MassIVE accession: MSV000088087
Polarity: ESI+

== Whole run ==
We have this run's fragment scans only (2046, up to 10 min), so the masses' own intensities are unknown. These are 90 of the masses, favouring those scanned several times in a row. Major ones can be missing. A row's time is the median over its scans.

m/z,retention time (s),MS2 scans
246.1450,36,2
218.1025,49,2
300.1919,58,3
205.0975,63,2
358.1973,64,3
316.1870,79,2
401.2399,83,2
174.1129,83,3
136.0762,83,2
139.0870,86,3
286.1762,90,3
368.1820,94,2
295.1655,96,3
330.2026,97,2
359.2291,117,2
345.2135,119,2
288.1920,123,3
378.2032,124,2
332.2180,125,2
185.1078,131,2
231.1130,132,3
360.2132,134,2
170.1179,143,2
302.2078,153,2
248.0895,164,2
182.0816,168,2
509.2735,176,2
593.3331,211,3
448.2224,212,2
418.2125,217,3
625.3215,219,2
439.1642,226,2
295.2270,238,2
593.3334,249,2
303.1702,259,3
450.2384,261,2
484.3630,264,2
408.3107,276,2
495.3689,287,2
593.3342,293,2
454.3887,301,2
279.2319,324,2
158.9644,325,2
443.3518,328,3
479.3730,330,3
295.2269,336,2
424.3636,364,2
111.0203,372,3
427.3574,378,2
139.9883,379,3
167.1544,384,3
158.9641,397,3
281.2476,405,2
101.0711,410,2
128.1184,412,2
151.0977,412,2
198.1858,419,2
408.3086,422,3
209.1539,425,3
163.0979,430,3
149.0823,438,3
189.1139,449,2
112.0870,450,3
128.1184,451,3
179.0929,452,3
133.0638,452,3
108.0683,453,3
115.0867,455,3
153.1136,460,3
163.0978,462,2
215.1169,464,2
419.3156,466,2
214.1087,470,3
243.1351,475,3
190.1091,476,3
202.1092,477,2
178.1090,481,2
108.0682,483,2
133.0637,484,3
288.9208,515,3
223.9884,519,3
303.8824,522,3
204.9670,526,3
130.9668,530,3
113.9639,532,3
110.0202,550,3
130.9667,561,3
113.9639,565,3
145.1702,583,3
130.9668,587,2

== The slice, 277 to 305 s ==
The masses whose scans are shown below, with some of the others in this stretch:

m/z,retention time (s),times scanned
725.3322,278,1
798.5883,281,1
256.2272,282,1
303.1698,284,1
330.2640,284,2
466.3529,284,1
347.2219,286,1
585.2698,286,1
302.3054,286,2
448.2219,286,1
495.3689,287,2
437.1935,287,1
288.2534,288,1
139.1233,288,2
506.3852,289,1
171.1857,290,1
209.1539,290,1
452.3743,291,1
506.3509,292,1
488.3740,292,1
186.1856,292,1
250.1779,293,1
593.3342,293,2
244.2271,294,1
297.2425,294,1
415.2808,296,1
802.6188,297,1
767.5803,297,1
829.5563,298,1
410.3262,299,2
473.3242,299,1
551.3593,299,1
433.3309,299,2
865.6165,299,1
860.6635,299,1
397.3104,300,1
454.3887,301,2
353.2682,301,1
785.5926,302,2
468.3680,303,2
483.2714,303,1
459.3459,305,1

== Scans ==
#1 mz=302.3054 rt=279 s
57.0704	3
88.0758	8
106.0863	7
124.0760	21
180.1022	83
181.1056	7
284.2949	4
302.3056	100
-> Ion formula C18H40NO2+; adduct and structure open.

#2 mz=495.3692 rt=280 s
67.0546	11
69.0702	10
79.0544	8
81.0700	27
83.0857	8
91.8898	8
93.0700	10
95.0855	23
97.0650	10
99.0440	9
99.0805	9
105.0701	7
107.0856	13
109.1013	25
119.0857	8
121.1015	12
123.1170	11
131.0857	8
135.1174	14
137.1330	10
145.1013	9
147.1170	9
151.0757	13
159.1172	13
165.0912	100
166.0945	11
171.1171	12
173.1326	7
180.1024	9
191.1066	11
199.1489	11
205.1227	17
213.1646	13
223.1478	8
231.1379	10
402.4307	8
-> Likely formula C29H50O6 ([M+H]+, ion C29H51O6+). Estimated probability 0.88. Likely class: Prenol lipids.
Assigned peaks: 231.1379 C15H19O2+; 223.1478 C17H19+; 213.1646 C16H21+; 205.1227 C13H17O2+; 199.1489 C15H19+; 191.1066 C12H15O2+; 173.1326 C13H17+; 171.1171 C13H15+; 165.0912 C10H13O2+; 159.1172 C12H15+; 151.0757 C9H11O2+; 147.1170 C11H15+; 145.1013 C11H13+; 137.1330 C10H17+; 135.1174 C10H15+; 131.0857 C10H11+; 123.1170 C9H15+; 121.1015 C9H13+; 119.0857 C9H11+; 109.1013 C8H13+; 107.0856 C8H11+; 105.0701 C8H9+; 99.0805 C6H11O+; 99.0440 C5H7O2+; 97.0650 C6H9O+; 95.0855 C7H11+; 93.0700 C7H9+; 83.0857 C6H11+; 81.0700 C6H9+; 79.0544 C6H7+; 69.0702 C5H9+; 67.0546 C5H7+

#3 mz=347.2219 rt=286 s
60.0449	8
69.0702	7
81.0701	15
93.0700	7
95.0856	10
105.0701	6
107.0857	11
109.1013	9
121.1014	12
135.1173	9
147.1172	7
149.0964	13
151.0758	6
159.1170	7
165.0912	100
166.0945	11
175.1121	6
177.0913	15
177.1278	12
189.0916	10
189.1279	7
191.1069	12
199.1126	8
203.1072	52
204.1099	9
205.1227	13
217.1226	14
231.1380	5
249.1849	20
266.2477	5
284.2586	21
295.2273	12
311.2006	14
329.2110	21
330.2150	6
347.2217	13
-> Likely formula C21H30O4 ([M+H]+, ion C21H31O4+). Estimated probability 0.94.
Structure candidates for C21H30O4 [M+H]+, most likely first: 0.13 Cc1c(C)c2c(c(C)c1O)C=CC(C)(CCCC(C)CCC(=O)O)O2 (in silico); 0.87 not listed
Assigned peaks: 347.2217 precursor; 329.2110 C21H29O3+ loss of H2O; 311.2006 C21H27O2+ loss of 2 H2O; 249.1849 C16H25O2+ loss of C5H6O2; 231.1380 C15H19O2+; 217.1226 C14H17O2+; 205.1227 C13H17O2+; 203.1072 C13H15O2+; 199.1126 C14H15O+; 191.1069 C12H15O2+; 189.1279 C13H17O+; 189.0916 C12H13O2+; 177.1278 C12H17O+; 177.0913 C11H13O2+; 175.1121 C12H15O+; 165.0912 C10H13O2+; 159.1170 C12H15+; 151.0758 C9H11O2+; 149.0964 C10H13O+; 147.1172 C11H15+; 135.1173 C10H15+; 121.1014 C9H13+; 109.1013 C8H13+; 107.0857 C8H11+; 105.0701 C8H9+; 95.0856 C7H11+; 93.0700 C7H9+; 81.0701 C6H9+; 69.0702 C5H9+

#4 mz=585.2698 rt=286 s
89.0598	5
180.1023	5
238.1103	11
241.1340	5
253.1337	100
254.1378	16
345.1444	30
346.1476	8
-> Likely formula C33H36N4O6 ([M+H]+, ion C33H37N4O6+). Estimated probability 0.91. Likely class: Tetrapyrroles and derivatives.
Structure candidates for C33H36N4O6 [M+H]+, most likely first: 0.14 C=CC1=C(C)C(=Cc2[nH]c(Cc3[nH]c(C=C4NC(=O)C(C)=C4CCC(=O)O)c(CCC(=O)O)c3C)c(C)c2C=C)NC1=O; 0.07 C=CC1=C(C)C(=O)NC1=Cc1[nH]c(Cc2[nH]c(C=C3NC(=O)C(C)=C3CCC(=O)O)c(CCC(=O)O)c2C)c(C=C)c1C; 0.04 C=C=c1c(C)c(O)[nH]c1=Cc1[nH]c(Cc2[nH]c(C=c3[nH]c(O)c(C)c3=CCC(=O)O)c(CCC(=O)O)c2C)c(C)c1C=C; 0.75 not listed
Assigned peaks: 345.1444 C18H21N2O5+; 253.1337 C16H17N2O+; 241.1340 C15H17N2O+; 238.1103 C15H14N2O+•; 180.1023 C10H14NO2+

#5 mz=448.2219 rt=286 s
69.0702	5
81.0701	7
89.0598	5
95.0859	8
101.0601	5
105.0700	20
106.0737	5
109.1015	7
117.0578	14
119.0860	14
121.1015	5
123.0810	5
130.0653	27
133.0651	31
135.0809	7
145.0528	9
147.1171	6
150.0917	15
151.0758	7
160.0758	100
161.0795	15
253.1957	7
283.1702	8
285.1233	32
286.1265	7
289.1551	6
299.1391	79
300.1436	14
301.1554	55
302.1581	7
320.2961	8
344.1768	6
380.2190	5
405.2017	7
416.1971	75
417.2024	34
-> Mass differences fit CH4O to 416.1971. Low-mass fragments fit 151.0758 C9H11O2+, 150.0917 C9H12NO+, 147.1171 C11H15+, 135.0809 C9H11O+, 130.0653 C9H8N+, 121.1015 C9H13+, 119.0860 C9H11+, 109.1015 C8H13+, 105.0700 C8H9+, 95.0859 C7H11+, 81.0701 C6H9+, 69.0702 C5H9+. Possible markers: 130.0653 (indole methylene). No formula scored well. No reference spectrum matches.

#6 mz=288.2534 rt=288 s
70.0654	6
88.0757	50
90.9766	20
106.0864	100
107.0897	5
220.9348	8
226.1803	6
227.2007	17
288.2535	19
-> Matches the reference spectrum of Lauryl diethanolamide. Formula C16H33NO3, ion [M+H]+, structure CCCCCCCCCCCC(=O)N(CCO)CCO. Chain isomers are possible. Belongs to Lipids and lipid-like molecules > Fatty Acyls.
Assigned peaks: 288.2535 precursor; 227.2007 C14H27O2+ loss of C2H7NO; 106.0864 C4H12NO2+; 88.0757 C4H10NO+; 70.0654 C4H8N+

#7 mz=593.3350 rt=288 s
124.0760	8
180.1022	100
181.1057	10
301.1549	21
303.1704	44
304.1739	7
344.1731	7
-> [M+H]+ of C33H44N4O6; best candidate, uncertain: Urobilinogen, CCC1=C(C)C(Cc2[nH]c(Cc3[nH]c(CC4NC(=O)C(C)=C4CC)c(C)c3CCC(=O)O)c(CCC(=O)O)c2C)NC1=O. Estimated probability 0.63. Likely class: Tetrapyrroles and derivatives.
Structure candidates for C33H44N4O6 [M+H]+, most likely first: 0.63 Urobilinogen, CCC1=C(C)C(Cc2[nH]c(Cc3[nH]c(CC4NC(=O)C(C)=C4CC)c(C)c3CCC(=O)O)c(CCC(=O)O)c2C)NC1=O; 0.06 CCC1=C(C)C(Cc2[nH]c(Cc3[nH]c(CC4NC(=O)C(CC)=C4C)c(C)c3CCC(=O)O)c(CCC(=O)O)c2C)NC1=O; 0.31 not listed
Assigned peaks: 303.1704 C17H23N2O3+; 301.1549 C17H21N2O3+; 180.1022 C10H14NO2+; 124.0760 C7H10NO+

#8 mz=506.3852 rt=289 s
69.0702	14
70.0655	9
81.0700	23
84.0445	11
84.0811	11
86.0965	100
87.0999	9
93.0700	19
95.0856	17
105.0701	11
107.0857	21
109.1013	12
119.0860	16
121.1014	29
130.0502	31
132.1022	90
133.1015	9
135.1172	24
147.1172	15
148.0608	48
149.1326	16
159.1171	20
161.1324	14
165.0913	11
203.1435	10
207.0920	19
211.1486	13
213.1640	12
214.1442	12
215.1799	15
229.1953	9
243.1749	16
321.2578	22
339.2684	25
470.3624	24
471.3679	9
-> Tentative composition C30H52NO5+. This scan alone may not settle the call. Estimated probability 0.75.
Assigned peaks: 470.3624 C30H48NO3+ loss of 2 H2O; 243.1749 C17H23O+; 229.1953 C17H25+; 215.1799 C16H23+; 214.1442 C11H20NO3+; 213.1640 C16H21+; 211.1486 C16H19+; 203.1435 C14H19O+; 165.0913 C10H13O2+; 161.1324 C12H17+; 159.1171 C12H15+; 149.1326 C11H17+; 148.0608 C5H10NO4+; 147.1172 C11H15+; 135.1172 C10H15+; 133.1015 C10H13+; 132.1022 C6H14NO2+; 130.0502 C5H8NO3+; 121.1014 C9H13+; 119.0860 C9H11+; 109.1013 C8H13+; 107.0857 C8H11+; 105.0701 C8H9+; 95.0856 C7H11+; 93.0700 C7H9+; 86.0965 C5H12N+; 84.0811 C5H10N+; 84.0445 C4H6NO+; 81.0700 C6H9+; 70.0655 C4H8N+; 69.0702 C5H9+

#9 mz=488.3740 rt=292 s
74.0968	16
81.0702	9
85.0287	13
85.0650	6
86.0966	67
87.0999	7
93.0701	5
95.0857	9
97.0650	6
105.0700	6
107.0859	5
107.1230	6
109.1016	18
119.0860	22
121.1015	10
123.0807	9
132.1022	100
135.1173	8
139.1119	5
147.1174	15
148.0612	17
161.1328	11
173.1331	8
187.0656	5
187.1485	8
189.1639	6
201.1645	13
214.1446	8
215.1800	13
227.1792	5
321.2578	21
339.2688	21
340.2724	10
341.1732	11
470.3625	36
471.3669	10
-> Ion formula C30H50NO4+; adduct and structure open. Estimated probability 1.00.
Assigned peaks: 470.3625 C30H48NO3+ loss of H2O; 339.2688 C24H35O+; 227.1792 C17H23+; 215.1800 C16H23+; 214.1446 C11H20NO3+; 201.1645 C15H21+; 189.1639 C14H21+; 187.1485 C14H19+; 173.1331 C13H17+; 161.1328 C12H17+; 148.0612 C5H10NO4+; 147.1174 C11H15+; 139.1119 C9H15O+; 135.1173 C10H15+; 132.1022 C6H14NO2+; 123.0807 C8H11O+; 121.1015 C9H13+; 119.0860 C9H11+; 109.1016 C8H13+; 107.0859 C8H11+; 105.0700 C8H9+; 97.0650 C6H9O+; 95.0857 C7H11+; 93.0701 C7H9+; 86.0966 C5H12N+; 85.0650 C5H9O+; 85.0287 C4H5O2+; 81.0702 C6H9+; 74.0968 C4H12N+

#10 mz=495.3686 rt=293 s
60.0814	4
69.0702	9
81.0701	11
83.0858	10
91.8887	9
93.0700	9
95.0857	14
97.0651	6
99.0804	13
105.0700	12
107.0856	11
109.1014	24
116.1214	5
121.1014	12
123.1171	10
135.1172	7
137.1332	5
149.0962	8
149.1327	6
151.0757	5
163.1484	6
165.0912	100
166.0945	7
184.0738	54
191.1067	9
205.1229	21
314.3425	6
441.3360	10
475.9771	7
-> Low-mass fragments fit 163.1484 C12H19+, 151.0757 C9H11O2+, 149.1327 C11H17+, 149.0962 C10H13O+, 137.1332 C10H17+, 135.1172 C10H15+, 123.1171 C9H15+, 121.1014 C9H13+, 109.1014 C8H13+, 107.0856 C8H11+, 105.0700 C8H9+, 99.0804 C6H11O+, 97.0651 C6H9O+, 95.0857 C7H11+, 93.0700 C7H9+, 83.0858 C6H11+, 81.0701 C6H9+, 69.0702 C5H9+. No formula scored well. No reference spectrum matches.

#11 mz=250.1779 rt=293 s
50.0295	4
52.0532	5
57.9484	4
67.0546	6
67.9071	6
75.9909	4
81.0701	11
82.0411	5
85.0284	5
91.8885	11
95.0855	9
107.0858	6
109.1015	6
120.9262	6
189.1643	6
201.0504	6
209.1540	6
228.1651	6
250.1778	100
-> Ion formula C13H25NNaO2+; adduct and structure open. This ion alone may not settle the call.

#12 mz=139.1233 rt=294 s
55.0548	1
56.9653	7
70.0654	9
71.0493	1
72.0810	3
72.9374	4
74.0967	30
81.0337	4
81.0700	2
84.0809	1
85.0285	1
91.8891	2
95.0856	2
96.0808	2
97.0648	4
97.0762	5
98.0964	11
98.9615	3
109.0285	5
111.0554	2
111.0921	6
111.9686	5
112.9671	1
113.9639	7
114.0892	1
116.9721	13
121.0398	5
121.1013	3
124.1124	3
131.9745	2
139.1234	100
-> Tentative composition C8H15N2+. This scan alone may not settle the call. Estimated probability 0.72.
Assigned peaks: 139.1234 precursor; 111.0921 C6H11N2+ loss of C2H4; 98.0964 C6H12N+ loss of C2H3N; 97.0762 C5H9N2+ loss of C3H6; 96.0808 C6H10N+ loss of C2H5N; 95.0856 C7H11+ loss of CH4N2; 84.0809 C5H10N+ loss of C3H5N; 81.0700 C6H9+ loss of C2H6N2; 74.0967 C4H12N+ loss of C4H3N; 72.0810 C4H10N+ loss of C4H5N; 70.0654 C4H8N+ loss of C4H7N; 55.0548 C4H7+ loss of C4H8N2

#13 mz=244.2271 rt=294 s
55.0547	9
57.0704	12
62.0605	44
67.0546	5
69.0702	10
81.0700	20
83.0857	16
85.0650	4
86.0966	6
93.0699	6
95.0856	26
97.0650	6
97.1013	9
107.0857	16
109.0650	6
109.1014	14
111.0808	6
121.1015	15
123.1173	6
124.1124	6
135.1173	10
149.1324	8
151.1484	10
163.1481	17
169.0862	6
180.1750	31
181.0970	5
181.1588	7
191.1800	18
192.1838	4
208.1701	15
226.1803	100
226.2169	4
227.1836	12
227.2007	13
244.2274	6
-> Lipid: NAE 12:0 (C14H29NO2, [M+H]+).
Assigned peaks: 244.2274 precursor; 227.2007 C14H27O2+ loss of NH3; 226.2169 C14H28NO+ loss of H2O; 191.1800 C14H23+ loss of 2 H2O + NH3; 181.1588 C12H21O+; 180.1750 C12H22N+; 163.1481 C12H19+; 151.1484 C11H19+; 149.1324 C11H17+; 124.1124 C8H14N+; 123.1173 C9H15+; 121.1015 C9H13+; 111.0808 C7H11O+; 109.1014 C8H13+; 109.0650 C7H9O+; 107.0857 C8H11+; 97.1013 C7H13+; 97.0650 C6H9O+; 95.0856 C7H11+; 93.0699 C7H9+; 85.0650 C5H9O+; 83.0857 C6H11+; 81.0700 C6H9+; 69.0702 C5H9+; 67.0546 C5H7+; 62.0605 C2H8NO+; 57.0704 C4H9+; 55.0547 C4H7+

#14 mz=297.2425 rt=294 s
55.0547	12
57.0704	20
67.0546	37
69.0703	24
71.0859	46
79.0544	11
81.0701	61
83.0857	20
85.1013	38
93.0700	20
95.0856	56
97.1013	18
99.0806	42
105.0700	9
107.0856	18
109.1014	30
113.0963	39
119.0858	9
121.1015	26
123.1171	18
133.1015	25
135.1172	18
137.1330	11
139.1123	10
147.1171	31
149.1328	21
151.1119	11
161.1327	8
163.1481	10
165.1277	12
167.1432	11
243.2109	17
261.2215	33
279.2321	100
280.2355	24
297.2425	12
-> Ion formula C18H33O3+; adduct and structure open. Estimated probability 1.00.
Assigned peaks: 297.2425 precursor; 279.2321 C18H31O2+ loss of H2O; 261.2215 C18H29O+ loss of 2 H2O; 243.2109 C18H27+ loss of 3 H2O; 167.1432 C11H19O+; 165.1277 C11H17O+; 163.1481 C12H19+; 161.1327 C12H17+; 151.1119 C10H15O+; 149.1328 C11H17+; 147.1171 C11H15+; 139.1123 C9H15O+; 137.1330 C10H17+; 135.1172 C10H15+; 133.1015 C10H13+; 123.1171 C9H15+; 121.1015 C9H13+; 119.0858 C9H11+; 113.0963 C7H13O+; 109.1014 C8H13+; 107.0856 C8H11+; 105.0700 C8H9+; 99.0806 C6H11O+; 97.1013 C7H13+; 95.0856 C7H11+; 93.0700 C7H9+; 85.1013 C6H13+; 83.0857 C6H11+; 81.0701 C6H9+; 79.0544 C6H7+; 71.0859 C5H11+; 69.0703 C5H9+; 67.0546 C5H7+; 57.0704 C4H9+; 55.0547 C4H7+

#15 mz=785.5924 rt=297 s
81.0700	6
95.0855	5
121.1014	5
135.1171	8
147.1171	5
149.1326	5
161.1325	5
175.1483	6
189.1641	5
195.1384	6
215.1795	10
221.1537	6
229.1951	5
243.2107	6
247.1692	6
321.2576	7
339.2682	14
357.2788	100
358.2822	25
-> Ion formula C48H81O8+; adduct and structure open. Estimated probability 1.00. Likely class: Steroids and steroid derivatives.
Assigned peaks: 357.2788 C24H37O2+; 339.2682 C24H35O+; 321.2576 C24H33+; 247.1692 C16H23O2+; 243.2107 C18H27+; 229.1951 C17H25+; 221.1537 C14H21O2+; 215.1795 C16H23+; 195.1384 C12H19O2+; 189.1641 C14H21+; 175.1483 C13H19+; 161.1325 C12H17+; 149.1326 C11H17+; 147.1171 C11H15+; 135.1171 C10H15+; 121.1014 C9H13+; 95.0855 C7H11+; 81.0700 C6H9+

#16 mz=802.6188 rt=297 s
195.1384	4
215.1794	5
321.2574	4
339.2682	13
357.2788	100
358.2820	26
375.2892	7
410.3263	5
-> Ion formula C48H84NO8+; adduct and structure open. This ion alone may not settle the call. Estimated probability 0.98.
Assigned peaks: 410.3263 C24H44NO4+; 375.2892 C24H39O3+; 357.2788 C24H37O2+; 339.2682 C24H35O+; 321.2574 C24H33+; 215.1794 C16H23+; 195.1384 C12H19O2+

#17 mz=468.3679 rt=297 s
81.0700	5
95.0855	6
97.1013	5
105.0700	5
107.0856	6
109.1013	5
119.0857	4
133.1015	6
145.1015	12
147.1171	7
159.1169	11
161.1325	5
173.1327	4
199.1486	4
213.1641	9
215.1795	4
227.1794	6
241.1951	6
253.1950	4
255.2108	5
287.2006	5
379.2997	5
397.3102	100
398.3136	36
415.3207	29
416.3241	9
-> C27H46O5, seen as [M+NH4]+. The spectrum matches trihydroxycholestanoic acid, CC(CCCC(C)C1CCC2C3C(O)CC4CC(O)CCC4(C)C3CC(O)C12C)C(=O)O (MSI level 2). Isomers are not excluded.
Assigned peaks: 415.3207 C27H43O3+ loss of 2 H2O + NH3; 397.3102 C27H41O2+; 379.2997 C27H39O+; 255.2108 C19H27+; 253.1950 C19H25+; 241.1951 C18H25+; 227.1794 C17H23+; 215.1795 C16H23+; 213.1641 C16H21+; 199.1486 C15H19+; 173.1327 C13H17+; 161.1325 C12H17+; 159.1169 C12H15+; 147.1171 C11H15+; 145.1015 C11H13+; 133.1015 C10H13+; 119.0857 C9H11+; 109.1013 C8H13+; 107.0856 C8H11+; 105.0700 C8H9+; 97.1013 C7H13+; 95.0855 C7H11+; 81.0700 C6H9+

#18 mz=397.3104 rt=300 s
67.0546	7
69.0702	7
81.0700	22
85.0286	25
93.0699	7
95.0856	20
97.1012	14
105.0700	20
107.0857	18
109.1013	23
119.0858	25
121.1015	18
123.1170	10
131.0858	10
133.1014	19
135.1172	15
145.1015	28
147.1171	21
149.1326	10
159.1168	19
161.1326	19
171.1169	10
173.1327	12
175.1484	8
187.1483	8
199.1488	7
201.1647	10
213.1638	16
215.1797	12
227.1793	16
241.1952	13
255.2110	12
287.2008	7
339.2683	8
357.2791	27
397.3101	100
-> Ion formula C27H41O2+; adduct and structure open. Estimated probability 0.98. Likely class: Steroids and steroid derivatives.
Assigned peaks: 397.3101 precursor; 357.2791 C24H37O2+ loss of C3H4; 339.2683 C24H35O+ loss of C3H6O; 287.2008 C19H27O2+; 255.2110 C19H27+; 241.1952 C18H25+; 227.1793 C17H23+; 215.1797 C16H23+; 213.1638 C16H21+; 201.1647 C15H21+; 199.1488 C15H19+; 187.1483 C14H19+; 175.1484 C13H19+; 173.1327 C13H17+; 171.1169 C13H15+; 161.1326 C12H17+; 159.1168 C12H15+; 149.1326 C11H17+; 147.1171 C11H15+; 145.1015 C11H13+; 135.1172 C10H15+; 133.1014 C10H13+; 131.0858 C10H11+; 123.1170 C9H15+; 121.1015 C9H13+; 119.0858 C9H11+; 109.1013 C8H13+; 107.0857 C8H11+; 105.0700 C8H9+; 97.1012 C7H13+; 95.0856 C7H11+; 93.0699 C7H9+; 85.0286 C4H5O2+; 81.0700 C6H9+; 69.0702 C5H9+; 67.0546 C5H7+

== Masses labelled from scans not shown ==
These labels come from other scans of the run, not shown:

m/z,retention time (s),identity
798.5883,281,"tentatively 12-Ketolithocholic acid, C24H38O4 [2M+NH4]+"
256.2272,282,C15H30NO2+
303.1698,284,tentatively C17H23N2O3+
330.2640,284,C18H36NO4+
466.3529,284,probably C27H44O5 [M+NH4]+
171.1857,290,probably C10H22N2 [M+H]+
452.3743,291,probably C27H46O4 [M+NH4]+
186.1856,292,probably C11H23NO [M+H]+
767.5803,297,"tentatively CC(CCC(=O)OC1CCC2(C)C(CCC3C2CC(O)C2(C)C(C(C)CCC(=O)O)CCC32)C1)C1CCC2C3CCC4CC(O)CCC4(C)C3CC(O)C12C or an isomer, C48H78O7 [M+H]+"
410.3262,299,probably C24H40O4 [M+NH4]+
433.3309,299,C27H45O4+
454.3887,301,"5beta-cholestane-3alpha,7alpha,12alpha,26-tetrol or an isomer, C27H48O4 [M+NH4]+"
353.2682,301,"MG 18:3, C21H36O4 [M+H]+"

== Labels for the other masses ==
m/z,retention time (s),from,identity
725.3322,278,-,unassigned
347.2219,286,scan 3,probably C21H30O4 [M+H]+
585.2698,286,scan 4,probably C33H36N4O6 [M+H]+
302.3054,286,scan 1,probably C18H40NO2+
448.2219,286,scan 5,unassigned
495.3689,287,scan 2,probably C29H50O6 [M+H]+
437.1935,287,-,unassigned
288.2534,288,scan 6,"putatively Lauryl diethanolamide or an isomer, C16H33NO3 [M+H]+, usually a lab contaminant"
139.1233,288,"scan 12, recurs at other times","tentatively C8H15N2+ (perhaps background, or a peak's tail)"
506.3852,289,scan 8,tentatively C30H52NO5+
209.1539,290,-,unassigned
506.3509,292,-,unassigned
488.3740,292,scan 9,C30H50NO4+
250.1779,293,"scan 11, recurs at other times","probably C13H25NNaO2+ (perhaps background, or a peak's tail)"
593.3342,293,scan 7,"tentatively Urobilinogen, C33H44N4O6 [M+H]+"
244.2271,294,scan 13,"NAE 12:0, C14H29NO2 [M+H]+"
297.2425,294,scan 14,C18H33O3+
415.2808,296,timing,probably [M+Na]+ of the molecule that gives 410.3262 (C24H40O4)
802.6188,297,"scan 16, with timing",probably [2M+NH4]+ of the molecule that gives 410.3262 (C24H40O4)
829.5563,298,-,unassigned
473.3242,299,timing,probably [M+Na]+ of the molecule that gives 468.3680 (putatively trihydroxycholestanoic acid)
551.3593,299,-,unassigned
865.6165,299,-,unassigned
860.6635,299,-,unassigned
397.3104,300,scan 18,C27H41O2+
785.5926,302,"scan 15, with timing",probably [2M+H]+ of the molecule that gives 410.3262 (C24H40O4)
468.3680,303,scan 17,"putatively trihydroxycholestanoic acid, C27H46O5 [M+NH4]+"
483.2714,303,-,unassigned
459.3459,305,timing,probably [M+Na]+ of the molecule that gives 454.3887 (C27H48O4)

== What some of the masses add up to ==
- At 299 s, 4 masses probably come from one molecule, C24H40O4: 410.3262 [M+NH4]+, 415.2808 [M+Na]+, 785.5926 [2M+H]+ and 802.6188 [2M+NH4]+.
- At 301 s, 2 masses probably come from one molecule, 5beta-cholestane-3alpha,7alpha,12alpha,26-tetrol or an isomer (C27H48O4): 454.3887 [M+NH4]+ and 459.3459 [M+Na]+.
- At 303 s, 2 masses probably come from one molecule, putatively trihydroxycholestanoic acid (C27H46O5): 468.3680 [M+NH4]+ and 473.3242 [M+Na]+.